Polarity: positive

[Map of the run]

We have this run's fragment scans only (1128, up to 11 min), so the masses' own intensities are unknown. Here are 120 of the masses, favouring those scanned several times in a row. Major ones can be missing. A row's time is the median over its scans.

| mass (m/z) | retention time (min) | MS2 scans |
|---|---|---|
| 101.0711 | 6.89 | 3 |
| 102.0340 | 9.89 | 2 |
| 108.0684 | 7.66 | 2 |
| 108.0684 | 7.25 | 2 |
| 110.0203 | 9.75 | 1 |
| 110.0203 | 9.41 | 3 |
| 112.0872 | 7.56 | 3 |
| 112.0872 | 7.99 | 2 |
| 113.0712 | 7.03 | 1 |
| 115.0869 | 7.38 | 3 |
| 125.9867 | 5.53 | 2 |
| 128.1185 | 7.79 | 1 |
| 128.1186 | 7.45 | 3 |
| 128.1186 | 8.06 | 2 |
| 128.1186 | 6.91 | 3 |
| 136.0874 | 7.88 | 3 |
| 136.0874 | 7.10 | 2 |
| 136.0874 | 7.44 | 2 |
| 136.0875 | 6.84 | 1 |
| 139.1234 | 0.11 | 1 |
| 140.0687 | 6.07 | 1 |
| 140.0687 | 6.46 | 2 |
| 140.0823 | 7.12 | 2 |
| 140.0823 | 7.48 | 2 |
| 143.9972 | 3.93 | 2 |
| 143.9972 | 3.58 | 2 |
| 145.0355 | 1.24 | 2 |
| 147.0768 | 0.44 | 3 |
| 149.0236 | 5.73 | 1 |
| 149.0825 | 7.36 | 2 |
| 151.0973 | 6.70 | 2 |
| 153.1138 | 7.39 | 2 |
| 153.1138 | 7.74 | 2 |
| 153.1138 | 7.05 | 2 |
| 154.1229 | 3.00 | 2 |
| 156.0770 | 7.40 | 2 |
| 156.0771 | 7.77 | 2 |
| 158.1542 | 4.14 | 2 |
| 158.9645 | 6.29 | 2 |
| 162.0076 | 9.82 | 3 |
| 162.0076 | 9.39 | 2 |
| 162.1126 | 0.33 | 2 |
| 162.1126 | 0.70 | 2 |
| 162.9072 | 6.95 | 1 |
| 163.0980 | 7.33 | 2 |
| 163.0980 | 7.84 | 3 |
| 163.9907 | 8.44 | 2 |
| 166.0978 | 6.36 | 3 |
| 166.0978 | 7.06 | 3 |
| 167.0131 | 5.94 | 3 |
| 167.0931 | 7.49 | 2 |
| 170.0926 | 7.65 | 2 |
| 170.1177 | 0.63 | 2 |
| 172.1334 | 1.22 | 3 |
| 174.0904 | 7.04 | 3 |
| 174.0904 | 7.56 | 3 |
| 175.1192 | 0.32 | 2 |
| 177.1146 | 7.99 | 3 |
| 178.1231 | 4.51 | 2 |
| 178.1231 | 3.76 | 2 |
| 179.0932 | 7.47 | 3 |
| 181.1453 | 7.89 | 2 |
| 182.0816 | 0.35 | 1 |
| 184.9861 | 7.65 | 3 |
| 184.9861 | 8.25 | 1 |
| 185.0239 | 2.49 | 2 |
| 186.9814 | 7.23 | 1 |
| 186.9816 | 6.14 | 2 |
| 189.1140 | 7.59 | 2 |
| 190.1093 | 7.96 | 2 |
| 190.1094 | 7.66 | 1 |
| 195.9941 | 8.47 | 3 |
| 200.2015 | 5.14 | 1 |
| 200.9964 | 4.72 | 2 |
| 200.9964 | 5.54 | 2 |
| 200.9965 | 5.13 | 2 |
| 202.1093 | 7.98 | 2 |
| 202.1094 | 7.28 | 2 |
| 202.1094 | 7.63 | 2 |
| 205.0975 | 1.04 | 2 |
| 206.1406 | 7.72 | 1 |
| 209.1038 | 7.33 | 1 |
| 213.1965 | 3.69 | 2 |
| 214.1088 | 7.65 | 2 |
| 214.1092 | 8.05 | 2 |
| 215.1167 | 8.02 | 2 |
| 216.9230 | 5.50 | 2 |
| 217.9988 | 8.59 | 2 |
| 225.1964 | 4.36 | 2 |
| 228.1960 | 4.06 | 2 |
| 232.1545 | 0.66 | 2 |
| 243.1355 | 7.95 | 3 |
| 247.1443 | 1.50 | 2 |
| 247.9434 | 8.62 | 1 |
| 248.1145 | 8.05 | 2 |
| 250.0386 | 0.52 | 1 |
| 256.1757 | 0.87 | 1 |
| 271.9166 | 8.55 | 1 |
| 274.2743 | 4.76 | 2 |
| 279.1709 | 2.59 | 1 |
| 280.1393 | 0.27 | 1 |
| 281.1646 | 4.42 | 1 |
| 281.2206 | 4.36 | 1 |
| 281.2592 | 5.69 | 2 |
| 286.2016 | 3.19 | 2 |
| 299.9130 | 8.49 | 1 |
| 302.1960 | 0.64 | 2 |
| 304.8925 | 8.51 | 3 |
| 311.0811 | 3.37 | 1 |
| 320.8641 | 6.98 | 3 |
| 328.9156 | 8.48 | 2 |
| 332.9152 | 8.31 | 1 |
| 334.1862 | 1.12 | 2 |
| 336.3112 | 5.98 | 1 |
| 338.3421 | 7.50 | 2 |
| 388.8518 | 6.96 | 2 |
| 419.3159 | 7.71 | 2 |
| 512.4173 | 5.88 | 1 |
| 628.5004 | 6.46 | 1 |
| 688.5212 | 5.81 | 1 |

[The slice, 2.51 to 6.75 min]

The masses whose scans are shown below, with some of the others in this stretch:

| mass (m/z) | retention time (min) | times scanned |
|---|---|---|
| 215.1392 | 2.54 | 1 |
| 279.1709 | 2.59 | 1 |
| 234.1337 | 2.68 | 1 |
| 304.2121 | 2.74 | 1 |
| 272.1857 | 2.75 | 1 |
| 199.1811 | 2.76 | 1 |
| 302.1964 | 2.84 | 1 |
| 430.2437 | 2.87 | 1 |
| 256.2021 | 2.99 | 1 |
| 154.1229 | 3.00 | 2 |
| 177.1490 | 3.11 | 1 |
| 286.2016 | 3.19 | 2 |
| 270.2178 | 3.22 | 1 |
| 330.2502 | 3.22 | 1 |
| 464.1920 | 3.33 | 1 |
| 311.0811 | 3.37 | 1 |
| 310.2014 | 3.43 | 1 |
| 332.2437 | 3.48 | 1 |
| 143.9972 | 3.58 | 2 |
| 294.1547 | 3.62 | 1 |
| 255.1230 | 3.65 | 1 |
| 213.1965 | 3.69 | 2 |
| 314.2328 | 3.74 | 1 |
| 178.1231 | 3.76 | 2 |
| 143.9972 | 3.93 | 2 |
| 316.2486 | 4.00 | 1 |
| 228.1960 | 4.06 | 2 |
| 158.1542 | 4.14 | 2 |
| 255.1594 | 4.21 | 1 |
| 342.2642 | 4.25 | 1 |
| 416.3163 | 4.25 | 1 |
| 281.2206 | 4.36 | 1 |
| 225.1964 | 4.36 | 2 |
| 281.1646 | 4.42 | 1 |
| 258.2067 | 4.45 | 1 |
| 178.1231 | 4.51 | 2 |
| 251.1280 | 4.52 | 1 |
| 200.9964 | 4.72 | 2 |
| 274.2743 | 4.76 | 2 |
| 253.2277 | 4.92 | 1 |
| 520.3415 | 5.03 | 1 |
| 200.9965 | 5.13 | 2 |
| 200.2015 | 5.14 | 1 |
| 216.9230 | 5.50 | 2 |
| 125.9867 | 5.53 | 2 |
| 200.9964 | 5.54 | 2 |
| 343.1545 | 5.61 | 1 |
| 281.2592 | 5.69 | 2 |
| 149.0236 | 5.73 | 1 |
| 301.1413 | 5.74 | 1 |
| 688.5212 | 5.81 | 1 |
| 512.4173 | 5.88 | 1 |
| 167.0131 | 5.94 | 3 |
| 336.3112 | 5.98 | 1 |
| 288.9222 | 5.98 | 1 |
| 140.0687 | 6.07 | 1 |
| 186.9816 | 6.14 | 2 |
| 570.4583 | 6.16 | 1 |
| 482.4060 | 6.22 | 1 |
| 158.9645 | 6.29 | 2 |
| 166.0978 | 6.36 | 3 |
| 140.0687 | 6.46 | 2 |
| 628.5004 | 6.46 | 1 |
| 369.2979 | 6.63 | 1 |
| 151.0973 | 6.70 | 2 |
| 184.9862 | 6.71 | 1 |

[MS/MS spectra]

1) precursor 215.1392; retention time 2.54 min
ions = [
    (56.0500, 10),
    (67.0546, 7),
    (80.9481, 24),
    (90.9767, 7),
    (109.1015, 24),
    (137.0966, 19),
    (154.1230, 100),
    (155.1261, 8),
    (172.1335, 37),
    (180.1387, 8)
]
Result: [M+H]+ of C10H18N2O3; best candidate, uncertain: Dethiobiotin, CC1NC(=O)NC1CCCCCC(=O)O. Confidence 0.60.
Possible structures for C10H18N2O3 [M+H]+ (probability):
  Dethiobiotin, CC1NC(=O)NC1CCCCCC(=O)O 0.60
  2-[1-[(carbamoylamino)methyl]cyclohexyl]acetic acid, NC(=O)NCC1(CC(=O)O)CCCCC1 0.10
  something else 0.30
Annotated peaks:
  56.0500 C3H6N+
  67.0546 C5H7+
  109.1015 C8H13+
  137.0966 C9H13O+
  154.1230 C9H16NO+
  172.1335 C9H18NO2+

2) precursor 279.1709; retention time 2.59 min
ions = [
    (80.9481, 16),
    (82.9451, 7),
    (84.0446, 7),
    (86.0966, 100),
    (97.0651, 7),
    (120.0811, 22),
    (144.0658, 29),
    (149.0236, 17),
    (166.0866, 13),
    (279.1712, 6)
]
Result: C15H23N2O3+; most likely C15H22N2O3 as [M+H]+. No structure assigned. Confidence 0.96. Class: Carboxylic acids and derivatives.
Possible structures for C15H22N2O3 [M+H]+ (probability):
  H-Leu-Phe-OH, CC(C)CC(N)C(=O)NC(Cc1ccccc1)C(=O)O 0.20
  H-Ile-Phe, CCC(C)C(N)C(=O)NC(Cc1ccccc1)C(=O)O 0.12
  something else 0.68
Annotated peaks:
  84.0446 C4H6NO+
  86.0966 C5H12N+
  97.0651 C6H9O+
  120.0811 C8H10N+
  144.0658 C6H10NO3+
  149.0236 C8H5O3+
  166.0866 C9H12NO2+
  279.1712 precursor

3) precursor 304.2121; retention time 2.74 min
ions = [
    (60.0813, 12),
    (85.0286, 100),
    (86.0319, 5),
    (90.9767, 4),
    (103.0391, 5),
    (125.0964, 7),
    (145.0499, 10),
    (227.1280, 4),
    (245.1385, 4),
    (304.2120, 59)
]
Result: Fragments are those of a acylcarnitine. Mass fits CAR 8:0;O, C15H29NO5, as [M+H]+.
Annotated peaks:
  60.0813 C3H10N+
  85.0286 C4H5O2+
  103.0391 C4H7O3+
  125.0964 C8H13O+
  145.0499 C6H9O4+
  227.1280 C12H19O4+
  245.1385 C12H21O5+
  304.2120 precursor

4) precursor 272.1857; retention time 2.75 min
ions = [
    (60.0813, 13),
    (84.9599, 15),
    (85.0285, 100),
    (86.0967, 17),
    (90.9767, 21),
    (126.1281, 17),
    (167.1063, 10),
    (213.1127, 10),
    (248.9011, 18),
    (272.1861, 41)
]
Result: CAR 7:1, C14H25NO4, [M+H]+; acylcarnitine by its class-specific fragments.
Annotated peaks:
  60.0813 C3H10N+
  85.0285 C4H5O2+
  86.0967 C5H12N+
  126.1281 C8H16N+
  167.1063 C10H15O2+
  213.1127 C11H17O4+
  272.1861 precursor

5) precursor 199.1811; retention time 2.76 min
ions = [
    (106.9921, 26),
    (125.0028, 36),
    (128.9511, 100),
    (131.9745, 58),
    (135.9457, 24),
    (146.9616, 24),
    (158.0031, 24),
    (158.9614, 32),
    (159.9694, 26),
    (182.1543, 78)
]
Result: Tentative composition C11H23N2O+. The call may need more than this one scan. Much of the strong signal is not assigned to this ion.

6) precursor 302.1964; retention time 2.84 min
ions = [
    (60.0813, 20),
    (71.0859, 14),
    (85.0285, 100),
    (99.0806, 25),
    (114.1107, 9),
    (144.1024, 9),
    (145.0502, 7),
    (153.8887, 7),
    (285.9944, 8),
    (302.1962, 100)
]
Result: Fragments are those of a acylcarnitine. Mass fits CAR 8:1;O, C15H27NO5, as [M+H]+.
Annotated peaks:
  60.0813 C3H10N+
  71.0859 C5H11+
  85.0285 C4H5O2+
  99.0806 C6H11O+
  144.1024 C7H14NO2+
  145.0502 C6H9O4+
  302.1962 precursor

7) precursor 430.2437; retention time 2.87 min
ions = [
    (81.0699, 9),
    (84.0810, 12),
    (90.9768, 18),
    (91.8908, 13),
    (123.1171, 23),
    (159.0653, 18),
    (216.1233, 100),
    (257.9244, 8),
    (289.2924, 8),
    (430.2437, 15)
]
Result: C21H36NO8+; most likely C21H35NO8 as [M+H]+. No structure assigned. A better scan would help confirm this. Confidence 0.74.
Possible structures for C21H35NO8 [M+H]+ (probability):
  COC(=O)CCC(=O)OCCN1C(C)(C)CC(OC(=O)CCC(=O)OC)CC1(C)C 0.19
  CC1(C)CC(OC(=O)CCCC(=O)O)CC(C)(C)N1CCOC(=O)CCCC(=O)O (in silico) 0.05
  something else 0.76
Annotated peaks:
  81.0699 C6H9+
  84.0810 C5H10N+
  123.1171 C9H15+
  159.0653 C7H11O4+
  216.1233 C10H18NO4+
  430.2437 precursor

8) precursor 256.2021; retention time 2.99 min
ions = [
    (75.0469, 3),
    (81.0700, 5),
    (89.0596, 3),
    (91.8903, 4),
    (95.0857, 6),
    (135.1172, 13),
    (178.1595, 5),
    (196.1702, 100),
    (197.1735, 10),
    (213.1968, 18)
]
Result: Mass differences fit HNCO to 213.1968. Tentative formulas, best first: C13H26N3O2+ 0.81. The first would be C13H25N3O2 as [M+H]+. Under C13H26N3O2+: fragments: 213.1968 C12H25N2O+, 196.1702 C12H22NO+, 178.1595 C12H20N+, 135.1172 C10H15+, 95.0857 C7H11+, 81.0700 C6H9+. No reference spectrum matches.

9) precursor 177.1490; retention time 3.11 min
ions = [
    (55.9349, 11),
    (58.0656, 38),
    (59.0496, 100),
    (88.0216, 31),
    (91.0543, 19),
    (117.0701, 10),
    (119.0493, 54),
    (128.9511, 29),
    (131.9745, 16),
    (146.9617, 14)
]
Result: Tentative composition C9H21O3+. A better scan would help confirm this. Much of the strong signal is not assigned to this ion.

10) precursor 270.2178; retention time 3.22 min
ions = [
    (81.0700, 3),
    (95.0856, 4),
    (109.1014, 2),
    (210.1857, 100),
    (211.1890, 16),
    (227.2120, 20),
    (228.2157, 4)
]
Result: C14H28N3O2+; most likely C14H27N3O2 as [M+H]+. No structure assigned. Confidence 0.90.
Annotated peaks:
  95.0856 C7H11+
  210.1857 C13H24NO+
  227.2120 C13H27N2O+

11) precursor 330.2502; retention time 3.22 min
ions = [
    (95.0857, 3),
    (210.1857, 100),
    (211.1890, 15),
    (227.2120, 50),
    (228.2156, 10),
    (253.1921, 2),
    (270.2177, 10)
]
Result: No confident formula. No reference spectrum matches.

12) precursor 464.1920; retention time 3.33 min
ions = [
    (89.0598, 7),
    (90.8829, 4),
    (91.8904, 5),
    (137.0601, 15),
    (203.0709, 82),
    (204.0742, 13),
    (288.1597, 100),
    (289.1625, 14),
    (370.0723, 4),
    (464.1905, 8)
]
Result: C23H30NO9+; most likely C23H29NO9 as [M+H]+. No structure assigned. Confidence 0.94. Class: Organooxygen compounds.
Possible structures for C23H29NO9 [M+H]+ (probability):
  COc1cc(C=CC=CC(=O)N2CCCCC2)ccc1OC1OC(C(=O)O)C(O)C(O)C1O (in silico) 0.20
  something else 0.80
Annotated peaks:
  89.0598 C4H9O2+
  137.0601 C8H9O2+
  203.0709 C12H11O3+
  288.1597 C17H22NO3+
  464.1905 precursor

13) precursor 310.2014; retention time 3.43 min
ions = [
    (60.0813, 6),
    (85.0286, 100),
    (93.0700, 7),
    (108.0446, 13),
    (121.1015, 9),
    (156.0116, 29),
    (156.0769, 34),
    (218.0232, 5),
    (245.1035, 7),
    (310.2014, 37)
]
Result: CAR 10:3, C17H27NO4, [M+H]+; acylcarnitine by its class-specific fragments. The chain is known only by its carbons and double bonds.
Annotated peaks:
  60.0813 C3H10N+
  85.0286 C4H5O2+
  93.0700 C7H9+
  108.0446 C6H6NO+
  121.1015 C9H13+
  310.2014 precursor

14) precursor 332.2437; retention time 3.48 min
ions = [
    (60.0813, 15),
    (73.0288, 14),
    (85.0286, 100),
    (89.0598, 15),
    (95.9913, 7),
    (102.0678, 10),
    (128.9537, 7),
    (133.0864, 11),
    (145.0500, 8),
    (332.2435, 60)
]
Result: Level 3: CAR 10:0;O | C17H33NO5 | [M+H]+.
Annotated peaks:
  60.0813 C3H10N+
  73.0288 C3H5O2+
  85.0286 C4H5O2+
  145.0500 C6H9O4+
  332.2435 precursor

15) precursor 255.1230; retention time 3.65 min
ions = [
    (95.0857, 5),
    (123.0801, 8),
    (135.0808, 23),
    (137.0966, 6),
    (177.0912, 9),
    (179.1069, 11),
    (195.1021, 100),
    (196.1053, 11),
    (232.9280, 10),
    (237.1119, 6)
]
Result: C13H19O5+; most likely C13H18O5 as [M+H]+. No structure assigned. Confidence 0.94.
Possible structures for C13H18O5 [M+H]+ (probability):
  3,4-dimethyl-5-carboxyethyl-2-furanbutanoic acid, Cc1c(CCCC(=O)O)oc(CCC(=O)O)c1C 0.49
  4-methyl-5-carboxyethyl-2-furanpentanoic acid, Cc1cc(CCCCC(=O)O)oc1CCC(=O)O 0.11
  something else 0.40
Annotated peaks:
  95.0857 C7H11+
  123.0801 C8H11O+
  135.0808 C9H11O+
  137.0966 C9H13O+
  177.0912 C11H13O2+
  179.1069 C11H15O2+
  195.1021 C11H15O3+
  237.1119 C13H17O4+

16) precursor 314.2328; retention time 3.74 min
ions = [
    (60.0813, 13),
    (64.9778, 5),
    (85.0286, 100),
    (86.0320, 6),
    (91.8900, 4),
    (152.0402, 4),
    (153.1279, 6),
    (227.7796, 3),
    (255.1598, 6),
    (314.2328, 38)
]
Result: Level 3: CAR 10:1 | C17H31NO4 | [M+H]+. The chain is known only by its carbons and double bonds.
Annotated peaks:
  60.0813 C3H10N+
  85.0286 C4H5O2+
  153.1279 C10H17O+
  255.1598 C14H23O4+
  314.2328 precursor

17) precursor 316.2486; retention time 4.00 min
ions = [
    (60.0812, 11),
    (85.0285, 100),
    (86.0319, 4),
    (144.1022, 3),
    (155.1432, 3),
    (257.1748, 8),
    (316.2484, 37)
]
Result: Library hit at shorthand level: CAR 10:0 | C17H33NO4 | [M+H]+. Branching and the place of the chain on the backbone are not determined.
Annotated peaks:
  60.0812 C3H10N+
  85.0285 C4H5O2+
  144.1022 C7H14NO2+
  155.1432 C10H19O+
  257.1748 C14H25O4+
  316.2484 precursor

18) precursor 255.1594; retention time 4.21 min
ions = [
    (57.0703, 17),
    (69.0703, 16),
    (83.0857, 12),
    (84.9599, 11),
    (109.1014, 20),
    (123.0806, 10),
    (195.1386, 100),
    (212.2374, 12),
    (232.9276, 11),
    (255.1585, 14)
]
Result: Tentative composition C14H23O4+. Confidence 0.80.
Annotated peaks:
  57.0703 C4H9+
  69.0703 C5H9+
  83.0857 C6H11+
  109.1014 C8H13+
  123.0806 C8H11O+
  195.1386 C12H19O2+
  255.1585 precursor

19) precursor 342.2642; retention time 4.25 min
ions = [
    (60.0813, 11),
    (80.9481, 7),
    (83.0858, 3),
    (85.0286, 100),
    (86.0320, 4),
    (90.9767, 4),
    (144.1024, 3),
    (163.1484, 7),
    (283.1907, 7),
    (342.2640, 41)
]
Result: CAR 12:1, C19H35NO4, [M+H]+; acylcarnitine by its class-specific fragments.
Annotated peaks:
  60.0813 C3H10N+
  85.0286 C4H5O2+
  163.1484 C12H19+
  283.1907 C16H27O4+
  342.2640 precursor

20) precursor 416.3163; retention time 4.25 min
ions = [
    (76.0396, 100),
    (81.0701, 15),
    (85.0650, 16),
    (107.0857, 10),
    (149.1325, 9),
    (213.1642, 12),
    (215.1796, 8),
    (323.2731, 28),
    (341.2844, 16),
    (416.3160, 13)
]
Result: The ion is C26H42NO3+. Confidence 1.00. Class: Steroids and steroid derivatives.
Annotated peaks:
  76.0396 C2H6NO2+
  81.0701 C6H9+
  85.0650 C5H9O+
  107.0857 C8H11+
  149.1325 C11H17+
  213.1642 C16H21+
  215.1796 C16H23+
  323.2731 C24H35+
  341.2844 C24H37O+
  416.3160 precursor

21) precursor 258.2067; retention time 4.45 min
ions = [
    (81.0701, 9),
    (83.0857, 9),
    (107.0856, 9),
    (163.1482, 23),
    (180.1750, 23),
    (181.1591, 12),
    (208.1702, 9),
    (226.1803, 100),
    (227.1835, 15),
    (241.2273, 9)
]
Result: C14H28NO3+; most likely C14H27NO3 as [M+H]+. No structure assigned. Confidence 0.96.
Possible structures for C14H27NO3 [M+H]+ (probability):
  COC(=O)CCCCCCCCCCCC(N)=O (in silico) 0.09
  14-amino-14-oxotetradecanoic acid, NC(=O)CCCCCCCCCCCCC(=O)O (in silico) 0.03
  something else 0.88
Annotated peaks:
  81.0701 C6H9+
  83.0857 C6H11+
  107.0856 C8H11+
  163.1482 C12H19+
  180.1750 C12H22N+
  181.1591 C12H21O+
  208.1702 C13H22NO+
  226.1803 C13H24NO2+

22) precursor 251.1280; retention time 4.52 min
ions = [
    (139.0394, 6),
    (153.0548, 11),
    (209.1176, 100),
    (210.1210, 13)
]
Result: The ion is C14H19O4+. Confidence 1.00.
Possible structures (probability):
  CCCCCc1oc(CCC(=O)O)c(C(=O)O)c1C as [M+H-H2O]+ 0.12
  (7-methoxy-2,2-dimethyl-3,4-dihydrochromen-6-yl) acetate, COc1cc2c(cc1OC(C)=O)CCC(C)(C)O2 as [M+H]+ 0.10
  something else 0.78
Annotated peaks:
  139.0394 C7H7O3+
  153.0548 C8H9O3+
  209.1176 C12H17O3+

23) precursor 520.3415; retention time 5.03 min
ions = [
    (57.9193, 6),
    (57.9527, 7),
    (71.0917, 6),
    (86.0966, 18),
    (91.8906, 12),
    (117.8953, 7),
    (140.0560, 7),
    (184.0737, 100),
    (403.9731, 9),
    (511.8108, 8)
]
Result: Tentatively the lipid LPC 18:2 (C26H50NO7P, [M+H]+). Confidence 0.56.
Annotated peaks:
  86.0966 C5H12N+
  184.0737 C5H15NO4P+

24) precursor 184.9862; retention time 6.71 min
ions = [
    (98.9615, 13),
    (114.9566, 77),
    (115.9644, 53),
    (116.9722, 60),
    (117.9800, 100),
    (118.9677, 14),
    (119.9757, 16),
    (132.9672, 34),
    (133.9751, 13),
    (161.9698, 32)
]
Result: Likely inorganic or metal-containing ion. Confidence 0.80.

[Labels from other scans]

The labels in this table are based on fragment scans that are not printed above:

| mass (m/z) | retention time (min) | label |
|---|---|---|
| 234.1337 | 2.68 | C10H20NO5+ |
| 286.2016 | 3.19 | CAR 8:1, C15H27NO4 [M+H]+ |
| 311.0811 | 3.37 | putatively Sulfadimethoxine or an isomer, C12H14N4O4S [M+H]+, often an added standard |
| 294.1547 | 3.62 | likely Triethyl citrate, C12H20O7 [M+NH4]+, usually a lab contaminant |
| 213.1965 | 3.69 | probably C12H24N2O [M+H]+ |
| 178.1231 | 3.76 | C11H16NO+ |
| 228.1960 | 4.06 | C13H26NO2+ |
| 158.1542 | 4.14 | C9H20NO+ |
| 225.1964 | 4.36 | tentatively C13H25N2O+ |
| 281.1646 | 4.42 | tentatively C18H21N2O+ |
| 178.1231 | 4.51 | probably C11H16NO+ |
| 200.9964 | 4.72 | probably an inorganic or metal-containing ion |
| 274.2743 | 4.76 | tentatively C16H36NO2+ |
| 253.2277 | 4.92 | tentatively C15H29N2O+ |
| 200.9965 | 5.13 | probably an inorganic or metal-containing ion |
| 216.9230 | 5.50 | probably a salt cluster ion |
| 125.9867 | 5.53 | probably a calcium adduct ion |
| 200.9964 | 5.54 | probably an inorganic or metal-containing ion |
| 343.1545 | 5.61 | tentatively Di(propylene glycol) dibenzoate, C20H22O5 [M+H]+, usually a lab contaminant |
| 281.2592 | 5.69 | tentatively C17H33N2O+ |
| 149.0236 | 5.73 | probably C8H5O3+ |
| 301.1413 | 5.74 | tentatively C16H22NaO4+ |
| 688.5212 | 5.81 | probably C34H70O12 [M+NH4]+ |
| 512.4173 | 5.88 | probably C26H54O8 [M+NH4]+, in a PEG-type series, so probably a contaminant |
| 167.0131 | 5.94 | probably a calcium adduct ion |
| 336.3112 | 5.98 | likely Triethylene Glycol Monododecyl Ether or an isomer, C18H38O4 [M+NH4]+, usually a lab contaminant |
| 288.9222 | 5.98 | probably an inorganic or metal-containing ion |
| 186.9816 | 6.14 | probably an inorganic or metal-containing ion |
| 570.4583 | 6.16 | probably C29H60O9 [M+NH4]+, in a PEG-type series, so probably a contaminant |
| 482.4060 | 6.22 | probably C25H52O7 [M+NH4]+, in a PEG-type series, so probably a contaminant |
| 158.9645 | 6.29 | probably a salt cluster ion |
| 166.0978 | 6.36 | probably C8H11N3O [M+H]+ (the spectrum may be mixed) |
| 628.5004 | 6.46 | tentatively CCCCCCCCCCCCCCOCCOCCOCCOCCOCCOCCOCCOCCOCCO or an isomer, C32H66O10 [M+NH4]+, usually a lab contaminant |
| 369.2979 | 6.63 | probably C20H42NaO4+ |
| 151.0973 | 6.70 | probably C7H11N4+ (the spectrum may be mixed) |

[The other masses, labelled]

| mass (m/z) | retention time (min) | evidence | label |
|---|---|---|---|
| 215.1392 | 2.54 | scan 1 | tentatively Dethiobiotin, C10H18N2O3 [M+H]+ |
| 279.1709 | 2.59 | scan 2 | probably C15H22N2O3 [M+H]+ |
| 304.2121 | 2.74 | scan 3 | CAR 8:0;O, C15H29NO5 [M+H]+ |
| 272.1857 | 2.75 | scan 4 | CAR 7:1, C14H25NO4 [M+H]+ |
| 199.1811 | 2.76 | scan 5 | tentatively C11H23N2O+ (the spectrum may be mixed) |
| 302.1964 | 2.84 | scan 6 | CAR 8:1;O, C15H27NO5 [M+H]+ |
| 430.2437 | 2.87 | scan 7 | probably C21H35NO8 [M+H]+ |
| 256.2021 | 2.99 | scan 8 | not assigned |
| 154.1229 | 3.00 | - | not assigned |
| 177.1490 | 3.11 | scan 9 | tentatively C9H21O3+ (the spectrum may be mixed) |
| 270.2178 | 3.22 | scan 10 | probably C14H27N3O2 [M+H]+ |
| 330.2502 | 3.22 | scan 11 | not assigned |
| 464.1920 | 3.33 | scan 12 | probably C23H29NO9 [M+H]+ |
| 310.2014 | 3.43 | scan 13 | CAR 10:3, C17H27NO4 [M+H]+ |
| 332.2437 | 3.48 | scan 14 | CAR 10:0;O, C17H33NO5 [M+H]+ |
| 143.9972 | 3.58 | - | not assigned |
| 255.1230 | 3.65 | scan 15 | probably C13H18O5 [M+H]+ |
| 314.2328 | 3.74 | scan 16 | CAR 10:1, C17H31NO4 [M+H]+ |
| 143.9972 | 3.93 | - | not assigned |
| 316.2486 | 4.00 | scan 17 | putatively CAR 10:0, C17H33NO4 [M+H]+ |
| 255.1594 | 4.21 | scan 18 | tentatively C14H23O4+ |
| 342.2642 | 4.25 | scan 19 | CAR 12:1, C19H35NO4 [M+H]+ |
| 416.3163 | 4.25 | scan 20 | C26H42NO3+ |
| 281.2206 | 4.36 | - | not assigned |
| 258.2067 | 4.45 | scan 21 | probably C14H27NO3 [M+H]+ |
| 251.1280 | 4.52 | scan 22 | C14H19O4+ |
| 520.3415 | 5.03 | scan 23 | tentatively LPC 18:2, C26H50NO7P [M+H]+ |
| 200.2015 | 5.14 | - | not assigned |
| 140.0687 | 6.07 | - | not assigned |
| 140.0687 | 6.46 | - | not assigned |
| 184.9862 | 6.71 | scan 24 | probably an inorganic or metal-containing ion |